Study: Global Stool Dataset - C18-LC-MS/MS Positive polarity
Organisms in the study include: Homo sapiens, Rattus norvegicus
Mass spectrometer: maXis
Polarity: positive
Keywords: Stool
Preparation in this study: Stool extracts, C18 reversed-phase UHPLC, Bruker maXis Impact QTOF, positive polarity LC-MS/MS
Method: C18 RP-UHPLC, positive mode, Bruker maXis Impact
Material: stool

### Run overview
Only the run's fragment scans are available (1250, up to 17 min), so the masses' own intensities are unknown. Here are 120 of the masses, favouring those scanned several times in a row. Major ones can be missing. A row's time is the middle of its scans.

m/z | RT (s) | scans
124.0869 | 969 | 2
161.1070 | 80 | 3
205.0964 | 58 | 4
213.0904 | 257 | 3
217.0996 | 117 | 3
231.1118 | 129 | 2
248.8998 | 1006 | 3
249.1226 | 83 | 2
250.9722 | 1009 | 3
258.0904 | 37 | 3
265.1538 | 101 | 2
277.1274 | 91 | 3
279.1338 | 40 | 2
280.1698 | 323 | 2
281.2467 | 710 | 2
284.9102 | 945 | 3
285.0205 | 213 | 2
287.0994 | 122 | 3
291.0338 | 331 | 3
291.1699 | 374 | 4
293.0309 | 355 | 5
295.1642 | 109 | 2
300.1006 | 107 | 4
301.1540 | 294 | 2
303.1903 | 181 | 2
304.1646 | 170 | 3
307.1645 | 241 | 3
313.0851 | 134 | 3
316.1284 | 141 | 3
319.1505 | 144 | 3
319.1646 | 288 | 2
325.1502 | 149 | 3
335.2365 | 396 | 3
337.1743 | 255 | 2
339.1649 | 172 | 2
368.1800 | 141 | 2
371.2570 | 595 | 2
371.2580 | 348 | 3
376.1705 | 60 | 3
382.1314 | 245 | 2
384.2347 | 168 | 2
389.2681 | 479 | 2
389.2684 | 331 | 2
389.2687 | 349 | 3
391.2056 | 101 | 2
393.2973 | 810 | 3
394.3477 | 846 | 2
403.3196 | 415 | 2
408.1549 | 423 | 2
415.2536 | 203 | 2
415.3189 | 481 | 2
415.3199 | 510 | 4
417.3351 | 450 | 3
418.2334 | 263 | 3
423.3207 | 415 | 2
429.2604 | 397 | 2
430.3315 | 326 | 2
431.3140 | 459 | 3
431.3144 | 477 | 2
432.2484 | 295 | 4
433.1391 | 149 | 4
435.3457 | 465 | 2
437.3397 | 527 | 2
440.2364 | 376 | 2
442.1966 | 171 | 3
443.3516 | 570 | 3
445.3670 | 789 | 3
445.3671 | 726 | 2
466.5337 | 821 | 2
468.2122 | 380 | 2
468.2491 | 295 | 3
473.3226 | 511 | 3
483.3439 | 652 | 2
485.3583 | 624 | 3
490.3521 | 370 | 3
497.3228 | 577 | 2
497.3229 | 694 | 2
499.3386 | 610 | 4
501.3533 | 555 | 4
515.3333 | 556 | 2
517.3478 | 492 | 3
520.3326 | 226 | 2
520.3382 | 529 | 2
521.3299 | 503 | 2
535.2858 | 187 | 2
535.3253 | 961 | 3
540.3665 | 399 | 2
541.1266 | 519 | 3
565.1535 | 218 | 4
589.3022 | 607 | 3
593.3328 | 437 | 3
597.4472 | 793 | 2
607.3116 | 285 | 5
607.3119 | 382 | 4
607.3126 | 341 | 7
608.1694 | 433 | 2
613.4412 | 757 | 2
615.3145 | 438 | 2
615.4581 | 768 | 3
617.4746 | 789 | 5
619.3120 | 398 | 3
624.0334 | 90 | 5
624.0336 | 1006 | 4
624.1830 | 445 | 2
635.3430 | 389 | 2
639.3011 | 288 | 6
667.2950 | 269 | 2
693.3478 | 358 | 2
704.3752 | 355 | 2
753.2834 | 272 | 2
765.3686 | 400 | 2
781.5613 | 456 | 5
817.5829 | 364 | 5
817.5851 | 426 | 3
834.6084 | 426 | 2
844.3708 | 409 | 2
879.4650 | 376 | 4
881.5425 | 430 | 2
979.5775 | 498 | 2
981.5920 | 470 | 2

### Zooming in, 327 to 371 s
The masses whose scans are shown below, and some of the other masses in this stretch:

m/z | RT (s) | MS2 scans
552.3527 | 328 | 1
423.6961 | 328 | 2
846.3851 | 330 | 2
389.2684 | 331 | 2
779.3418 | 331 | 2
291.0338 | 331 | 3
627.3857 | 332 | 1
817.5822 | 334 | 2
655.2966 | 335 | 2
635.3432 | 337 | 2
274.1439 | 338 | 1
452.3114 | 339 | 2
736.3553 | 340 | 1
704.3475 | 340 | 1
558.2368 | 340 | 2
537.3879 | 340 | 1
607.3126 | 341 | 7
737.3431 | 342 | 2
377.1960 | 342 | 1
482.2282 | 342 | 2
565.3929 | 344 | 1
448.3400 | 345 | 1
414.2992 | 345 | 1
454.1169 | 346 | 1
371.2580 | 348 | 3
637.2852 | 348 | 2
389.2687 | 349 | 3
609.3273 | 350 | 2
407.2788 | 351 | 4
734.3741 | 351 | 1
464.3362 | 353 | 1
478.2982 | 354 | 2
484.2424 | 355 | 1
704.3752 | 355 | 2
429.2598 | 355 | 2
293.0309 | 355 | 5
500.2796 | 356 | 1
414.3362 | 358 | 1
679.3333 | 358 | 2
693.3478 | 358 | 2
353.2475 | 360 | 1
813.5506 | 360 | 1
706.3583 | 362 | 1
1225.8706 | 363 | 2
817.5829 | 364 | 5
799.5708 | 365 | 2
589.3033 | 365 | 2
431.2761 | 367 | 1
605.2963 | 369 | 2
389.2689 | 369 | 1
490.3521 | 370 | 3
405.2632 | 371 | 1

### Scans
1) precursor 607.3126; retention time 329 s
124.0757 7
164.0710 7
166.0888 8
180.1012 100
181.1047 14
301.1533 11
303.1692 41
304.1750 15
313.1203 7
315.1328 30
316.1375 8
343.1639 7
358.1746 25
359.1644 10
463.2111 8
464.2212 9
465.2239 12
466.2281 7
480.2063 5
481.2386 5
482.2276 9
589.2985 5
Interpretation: Best ion formula, uncertain: C33H43N4O7+. Class: Tetrapyrroles and derivatives.

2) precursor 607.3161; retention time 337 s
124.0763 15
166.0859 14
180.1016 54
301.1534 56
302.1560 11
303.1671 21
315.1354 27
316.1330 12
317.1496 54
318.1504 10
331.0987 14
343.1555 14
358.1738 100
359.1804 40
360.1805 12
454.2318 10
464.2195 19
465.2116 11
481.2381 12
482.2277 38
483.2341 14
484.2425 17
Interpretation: Best ion formula, uncertain: C33H43N4O7+. A better scan would help confirm this.
Candidates for C33H42N4O7 [M+H]+, with the chance of each:
  CCC1=C(C)C(Cc2[nH]c(Cc3[nH]c(C=C4NC(=O)C(C)C4CC)c(C)c3CCC(=O)O)c(CCC(=O)O)c2CO)=NC1=O (0.05)
  CCC1=C(C)C(Cc2[nH]c(CC34NC(C=C5NC(=O)C(C)C5CC)=C(C)C3(CCC(=O)O)O4)c(CCC(=O)O)c2C)=NC1=O (0.03)
  CCC1=C(C)C(Cc2[nH]c(Cc3[nH]c(CC4NC(=O)C(C5CO5)=C4C)c(C)c3CCC(=O)O)c(CCC(=O)O)c2C)NC1=O (in silico) (0.03)
  something else (0.89)

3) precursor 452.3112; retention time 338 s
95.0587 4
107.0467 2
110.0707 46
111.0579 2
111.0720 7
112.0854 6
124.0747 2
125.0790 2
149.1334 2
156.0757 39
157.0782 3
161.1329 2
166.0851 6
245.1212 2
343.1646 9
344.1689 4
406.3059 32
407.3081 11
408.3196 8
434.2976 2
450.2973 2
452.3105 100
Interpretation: C24H42N3O5+; most likely C24H41N3O5 as [M+H]+. No structure assigned.
Candidates for C24H41N3O5 [M+H]+, with the chance of each:
  O=C(O)CCCCCCCCCCCCCCCCC(=O)NC(Cc1cnc[nH]1)C(=O)O (in silico) (0.12)
  O=C(CCCCCCCC1OC1CCCCCCCCO)NC(Cc1cnc[nH]1)C(=O)O (in silico) (0.04)
  something else (0.84)

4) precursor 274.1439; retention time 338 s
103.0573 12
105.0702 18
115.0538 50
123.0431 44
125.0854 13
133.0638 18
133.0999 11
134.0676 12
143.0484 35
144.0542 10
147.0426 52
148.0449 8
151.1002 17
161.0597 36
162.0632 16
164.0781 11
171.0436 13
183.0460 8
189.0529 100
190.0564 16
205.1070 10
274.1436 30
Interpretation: The ion is C16H20NO3+.

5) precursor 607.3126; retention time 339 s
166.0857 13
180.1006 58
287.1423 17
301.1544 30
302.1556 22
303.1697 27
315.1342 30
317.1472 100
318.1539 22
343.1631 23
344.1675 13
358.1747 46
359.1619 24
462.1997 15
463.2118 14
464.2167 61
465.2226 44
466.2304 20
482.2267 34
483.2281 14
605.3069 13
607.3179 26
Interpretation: Best ion formula, uncertain: C33H43N4O7+. Class: Tetrapyrroles and derivatives.
Candidates for C33H42N4O7 [M+H]+, with the chance of each:
  CCC1=C(C)C(Cc2[nH]c(Cc3[nH]c(C=C4NC(=O)C(C)C4CC)c(C)c3CCC(=O)O)c(CCC(=O)O)c2CO)=NC1=O (0.07)
  CCC1=C(C)C(Cc2[nH]c(CC34NC(C=C5NC(=O)C(C)C5CC)=C(C)C3(CCC(=O)O)O4)c(CCC(=O)O)c2C)=NC1=O (0.05)
  CCC1=C(C)C(Cc2[nH]c(Cc3[nH]c(CC4NC(=O)C(C5CO5)=C4C)c(C)c3CCC(=O)O)c(CCC(=O)O)c2C)NC1=O (in silico) (0.04)
  C=CC1=C(C)C(Cc2[nH]c(Cc3[nH]c(C=C4NC(=O)C(C)C4CC)c(C)c3CC(O)C(=O)O)c(CCC(=O)O)c2C)NC1=O (0.03)
  something else (0.81)

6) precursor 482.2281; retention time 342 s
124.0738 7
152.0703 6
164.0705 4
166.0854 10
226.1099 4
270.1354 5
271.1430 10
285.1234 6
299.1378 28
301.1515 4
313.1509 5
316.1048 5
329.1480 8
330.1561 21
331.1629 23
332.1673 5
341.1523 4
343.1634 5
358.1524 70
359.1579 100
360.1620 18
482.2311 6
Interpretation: C26H32N3O6+; most likely C26H31N3O6 as [M+H]+. No structure assigned.

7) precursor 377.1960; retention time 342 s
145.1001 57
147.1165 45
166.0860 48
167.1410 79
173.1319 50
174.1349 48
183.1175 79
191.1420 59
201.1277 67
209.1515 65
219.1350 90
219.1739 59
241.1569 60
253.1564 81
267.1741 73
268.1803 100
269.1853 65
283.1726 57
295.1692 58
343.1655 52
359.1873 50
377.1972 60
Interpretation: C21H29O6+; most likely C21H28O6 as [M+H]+. No structure assigned.

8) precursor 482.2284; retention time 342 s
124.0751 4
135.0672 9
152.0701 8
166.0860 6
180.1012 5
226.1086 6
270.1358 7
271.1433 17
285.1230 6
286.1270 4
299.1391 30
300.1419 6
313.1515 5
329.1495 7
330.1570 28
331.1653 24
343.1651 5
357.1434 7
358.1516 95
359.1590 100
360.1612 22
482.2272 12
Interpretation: C26H32N3O6+; most likely C26H31N3O6 as [M+H]+. No structure assigned. Class: Tetrapyrroles and derivatives.

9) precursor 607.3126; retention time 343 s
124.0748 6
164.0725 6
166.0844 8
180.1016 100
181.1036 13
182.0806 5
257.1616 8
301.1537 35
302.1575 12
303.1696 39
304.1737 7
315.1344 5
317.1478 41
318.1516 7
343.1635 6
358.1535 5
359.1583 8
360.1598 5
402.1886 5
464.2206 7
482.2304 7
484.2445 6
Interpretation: C33H43N4O7+; most likely C33H42N4O7 as [M+H]+. No structure assigned.

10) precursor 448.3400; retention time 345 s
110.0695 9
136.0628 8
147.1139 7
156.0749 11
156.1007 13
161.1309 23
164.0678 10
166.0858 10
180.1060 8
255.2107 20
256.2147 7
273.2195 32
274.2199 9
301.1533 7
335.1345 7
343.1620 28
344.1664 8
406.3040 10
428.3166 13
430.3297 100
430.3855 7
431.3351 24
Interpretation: Best ion formula, uncertain: C27H46NO4+.

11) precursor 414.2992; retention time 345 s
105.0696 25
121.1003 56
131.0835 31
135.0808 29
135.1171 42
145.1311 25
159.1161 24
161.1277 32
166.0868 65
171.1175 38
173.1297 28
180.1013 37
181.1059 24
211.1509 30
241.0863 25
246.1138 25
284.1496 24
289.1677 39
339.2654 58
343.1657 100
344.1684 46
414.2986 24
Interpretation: Best ion formula, uncertain: C26H40NO3+. Some main peaks are unassigned, so the spectrum may be mixed.

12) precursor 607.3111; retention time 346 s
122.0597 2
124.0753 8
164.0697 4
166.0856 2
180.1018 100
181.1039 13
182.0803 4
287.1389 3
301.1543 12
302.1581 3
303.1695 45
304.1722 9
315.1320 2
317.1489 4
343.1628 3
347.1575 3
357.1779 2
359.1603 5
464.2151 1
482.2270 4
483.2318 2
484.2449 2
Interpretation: C33H43N4O7+; most likely C33H42N4O7 as [M+H]+. No structure assigned.

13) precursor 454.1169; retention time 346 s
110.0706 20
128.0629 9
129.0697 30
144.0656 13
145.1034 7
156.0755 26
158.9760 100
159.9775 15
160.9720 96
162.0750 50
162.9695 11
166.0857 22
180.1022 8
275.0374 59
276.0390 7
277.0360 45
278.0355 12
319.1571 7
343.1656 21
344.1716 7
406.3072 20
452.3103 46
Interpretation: Small ions: 144.0656 C6H10NO3+, 129.0697 C10H9+.

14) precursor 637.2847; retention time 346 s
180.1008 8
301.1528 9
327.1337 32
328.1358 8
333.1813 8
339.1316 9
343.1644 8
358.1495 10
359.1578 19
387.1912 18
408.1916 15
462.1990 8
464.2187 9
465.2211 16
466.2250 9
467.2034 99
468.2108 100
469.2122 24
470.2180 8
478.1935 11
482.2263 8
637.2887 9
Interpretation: Best ion formula, uncertain: C33H41N4O9+. This ion alone may not settle the call.

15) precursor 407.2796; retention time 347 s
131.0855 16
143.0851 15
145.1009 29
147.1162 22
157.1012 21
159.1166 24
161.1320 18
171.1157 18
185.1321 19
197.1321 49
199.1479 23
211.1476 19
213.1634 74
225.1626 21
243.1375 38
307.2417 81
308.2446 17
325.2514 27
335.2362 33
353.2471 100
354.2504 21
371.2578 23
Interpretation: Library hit: 3-alpha-7-beta-12-keto; C24H38O5; [M+H]+; C12CCC(C(C)CCC(=O)O)C1(C)C(=O)CC1C2C(O)CC2CC(O)CCC21C.

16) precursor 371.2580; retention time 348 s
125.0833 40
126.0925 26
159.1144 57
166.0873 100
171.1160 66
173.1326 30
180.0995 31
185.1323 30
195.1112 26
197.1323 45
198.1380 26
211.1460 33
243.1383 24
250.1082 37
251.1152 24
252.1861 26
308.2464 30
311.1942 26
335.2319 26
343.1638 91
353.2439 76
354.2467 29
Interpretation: Appears at about the same time as scan 15, and the two masses fit one molecule, C24H38O5, as [M+H]+ there and [M+H-2H2O]+ here. The ion is then C24H35O3+.

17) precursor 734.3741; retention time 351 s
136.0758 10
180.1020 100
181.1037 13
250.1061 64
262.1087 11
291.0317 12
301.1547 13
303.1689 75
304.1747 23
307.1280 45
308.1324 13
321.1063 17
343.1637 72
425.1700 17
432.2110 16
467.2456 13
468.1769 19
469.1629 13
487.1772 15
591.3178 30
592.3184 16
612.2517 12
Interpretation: Small ions: 136.0758 C8H10NO+.

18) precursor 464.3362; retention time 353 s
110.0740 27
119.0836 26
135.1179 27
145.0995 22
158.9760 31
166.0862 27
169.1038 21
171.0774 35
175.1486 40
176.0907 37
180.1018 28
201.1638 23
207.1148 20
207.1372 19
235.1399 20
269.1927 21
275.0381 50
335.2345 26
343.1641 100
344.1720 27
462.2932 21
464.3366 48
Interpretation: Best ion formula, uncertain: C27H46NO5+. Some main peaks are unassigned, so the spectrum may be mixed.

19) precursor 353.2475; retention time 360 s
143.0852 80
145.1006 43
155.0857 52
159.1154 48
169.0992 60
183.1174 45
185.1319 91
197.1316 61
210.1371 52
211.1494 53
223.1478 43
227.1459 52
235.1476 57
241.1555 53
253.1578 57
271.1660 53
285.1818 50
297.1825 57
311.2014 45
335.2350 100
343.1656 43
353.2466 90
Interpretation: The ion is C24H33O2+. Class: Steroids and steroid derivatives.

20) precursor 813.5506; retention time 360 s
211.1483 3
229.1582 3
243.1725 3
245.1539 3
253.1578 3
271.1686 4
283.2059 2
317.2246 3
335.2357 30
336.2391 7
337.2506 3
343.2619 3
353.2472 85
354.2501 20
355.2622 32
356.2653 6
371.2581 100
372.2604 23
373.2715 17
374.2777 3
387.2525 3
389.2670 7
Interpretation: [2M+H]+ of C24H38O5. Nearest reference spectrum 3-Dehydrocholic acid, CC(CCC(=O)O)C1CCC2C3C(O)CC4CC(=O)CCC4(C)C3CC(O)C12C; the fit is partial, so an isomer is as likely.

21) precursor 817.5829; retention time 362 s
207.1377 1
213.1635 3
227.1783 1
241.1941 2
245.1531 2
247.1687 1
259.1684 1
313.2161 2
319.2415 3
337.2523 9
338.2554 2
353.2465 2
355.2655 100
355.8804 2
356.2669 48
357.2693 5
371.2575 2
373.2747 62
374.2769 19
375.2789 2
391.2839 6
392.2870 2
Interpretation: The ion is C48H81O10+.

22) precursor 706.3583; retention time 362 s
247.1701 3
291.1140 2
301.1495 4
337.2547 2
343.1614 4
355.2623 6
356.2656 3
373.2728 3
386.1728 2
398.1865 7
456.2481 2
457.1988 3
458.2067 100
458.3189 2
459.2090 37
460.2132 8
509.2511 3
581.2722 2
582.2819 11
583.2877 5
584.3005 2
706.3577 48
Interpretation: Formula candidates: C40H52NO10+ 0.21.

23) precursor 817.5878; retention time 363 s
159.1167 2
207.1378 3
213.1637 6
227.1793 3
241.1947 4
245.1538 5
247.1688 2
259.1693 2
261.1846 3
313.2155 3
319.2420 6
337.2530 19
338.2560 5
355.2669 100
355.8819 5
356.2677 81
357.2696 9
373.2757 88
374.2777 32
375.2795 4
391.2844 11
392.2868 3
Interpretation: The ion is C48H81O10+.

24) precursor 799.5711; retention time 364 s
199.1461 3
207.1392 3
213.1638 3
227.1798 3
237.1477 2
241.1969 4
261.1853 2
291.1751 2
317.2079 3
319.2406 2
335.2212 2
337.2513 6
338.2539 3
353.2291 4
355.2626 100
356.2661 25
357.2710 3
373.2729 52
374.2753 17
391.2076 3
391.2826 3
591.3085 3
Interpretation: Best ion formula, uncertain: C48H79O9+. This ion alone may not settle the call.

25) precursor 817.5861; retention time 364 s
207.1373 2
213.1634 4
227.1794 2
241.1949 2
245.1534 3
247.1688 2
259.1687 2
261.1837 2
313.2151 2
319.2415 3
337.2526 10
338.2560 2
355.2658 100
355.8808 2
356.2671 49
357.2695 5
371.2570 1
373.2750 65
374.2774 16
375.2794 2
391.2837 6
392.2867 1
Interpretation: The ion is C48H81O10+.

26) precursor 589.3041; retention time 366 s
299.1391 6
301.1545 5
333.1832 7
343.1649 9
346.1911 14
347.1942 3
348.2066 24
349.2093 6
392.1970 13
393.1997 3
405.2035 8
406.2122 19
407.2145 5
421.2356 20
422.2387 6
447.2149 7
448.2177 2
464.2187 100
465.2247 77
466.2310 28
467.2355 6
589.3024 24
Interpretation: C33H41N4O6+; most likely C33H40N4O6 as [M+H]+. No structure assigned.
Candidates for C33H40N4O6 [M+H]+, with the chance of each:
  CC=C1C(=CC2=NC(=Cc3[nH]c(CC4NC(=O)C(CC)=C4C)c(C)c3CCC(=O)O)C(CCC(=O)O)=C2C)NC(=O)C1C (in silico) (0.13)
  something else (0.87)

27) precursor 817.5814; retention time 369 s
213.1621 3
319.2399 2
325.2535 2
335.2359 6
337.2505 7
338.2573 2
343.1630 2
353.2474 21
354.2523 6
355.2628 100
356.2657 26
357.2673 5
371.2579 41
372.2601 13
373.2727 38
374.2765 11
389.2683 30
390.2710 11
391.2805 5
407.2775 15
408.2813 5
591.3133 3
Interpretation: The ion is C48H81O10+.

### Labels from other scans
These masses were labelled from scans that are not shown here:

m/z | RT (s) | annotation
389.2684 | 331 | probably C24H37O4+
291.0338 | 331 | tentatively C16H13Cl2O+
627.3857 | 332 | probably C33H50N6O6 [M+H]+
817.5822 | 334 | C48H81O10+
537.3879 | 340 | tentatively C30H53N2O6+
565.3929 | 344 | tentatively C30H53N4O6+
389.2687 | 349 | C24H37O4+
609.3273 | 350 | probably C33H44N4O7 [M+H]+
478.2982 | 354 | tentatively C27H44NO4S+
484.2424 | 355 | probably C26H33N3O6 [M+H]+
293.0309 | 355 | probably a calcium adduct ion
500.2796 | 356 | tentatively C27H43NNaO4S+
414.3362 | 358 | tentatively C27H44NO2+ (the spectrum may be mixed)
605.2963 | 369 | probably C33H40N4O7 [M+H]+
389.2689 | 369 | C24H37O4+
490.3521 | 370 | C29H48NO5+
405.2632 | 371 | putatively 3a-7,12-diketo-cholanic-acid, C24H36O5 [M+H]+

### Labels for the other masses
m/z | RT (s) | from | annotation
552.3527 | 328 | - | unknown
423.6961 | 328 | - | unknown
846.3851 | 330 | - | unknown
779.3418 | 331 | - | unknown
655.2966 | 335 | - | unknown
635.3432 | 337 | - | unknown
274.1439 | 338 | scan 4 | C16H20NO3+
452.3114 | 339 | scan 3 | probably C24H41N3O5 [M+H]+
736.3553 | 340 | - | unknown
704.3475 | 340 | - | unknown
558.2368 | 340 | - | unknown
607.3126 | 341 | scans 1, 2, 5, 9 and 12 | probably C33H42N4O7 [M+H]+
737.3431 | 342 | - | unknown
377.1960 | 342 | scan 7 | probably C21H28O6 [M+H]+
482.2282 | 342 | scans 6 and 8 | probably C26H31N3O6 [M+H]+
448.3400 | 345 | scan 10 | tentatively C27H46NO4+
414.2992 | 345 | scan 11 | tentatively C26H40NO3+ (the spectrum may be mixed)
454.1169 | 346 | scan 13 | unknown
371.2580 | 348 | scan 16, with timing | probably [M+H-2H2O]+ of the molecule that gives 407.2788 (putatively 3-alpha-7-beta-12-keto)
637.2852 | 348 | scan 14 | tentatively C33H41N4O9+
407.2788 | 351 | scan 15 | putatively 3-alpha-7-beta-12-keto, C24H38O5 [M+H]+
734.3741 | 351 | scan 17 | unknown
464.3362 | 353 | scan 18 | tentatively C27H46NO5+ (the spectrum may be mixed)
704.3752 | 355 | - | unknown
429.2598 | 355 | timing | probably [M+Na]+ of the molecule that gives 407.2788 (putatively 3-alpha-7-beta-12-keto)
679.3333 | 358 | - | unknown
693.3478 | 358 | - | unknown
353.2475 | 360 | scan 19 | C24H33O2+
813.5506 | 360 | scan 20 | tentatively 3-Dehydrocholic acid or an isomer, C24H38O5 [2M+H]+
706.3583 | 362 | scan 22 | unknown
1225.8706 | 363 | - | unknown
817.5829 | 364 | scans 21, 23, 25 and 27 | probably C48H81O10+
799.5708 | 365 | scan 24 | tentatively C48H79O9+
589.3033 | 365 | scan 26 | probably C33H40N4O6 [M+H]+
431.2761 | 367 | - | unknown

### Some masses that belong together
- At 351 s, 3 masses probably come from one molecule, putatively 3-alpha-7-beta-12-keto (C24H38O5): 407.2788 [M+H]+, 429.2598 [M+Na]+ and 371.2580 [M+H-2H2O]+.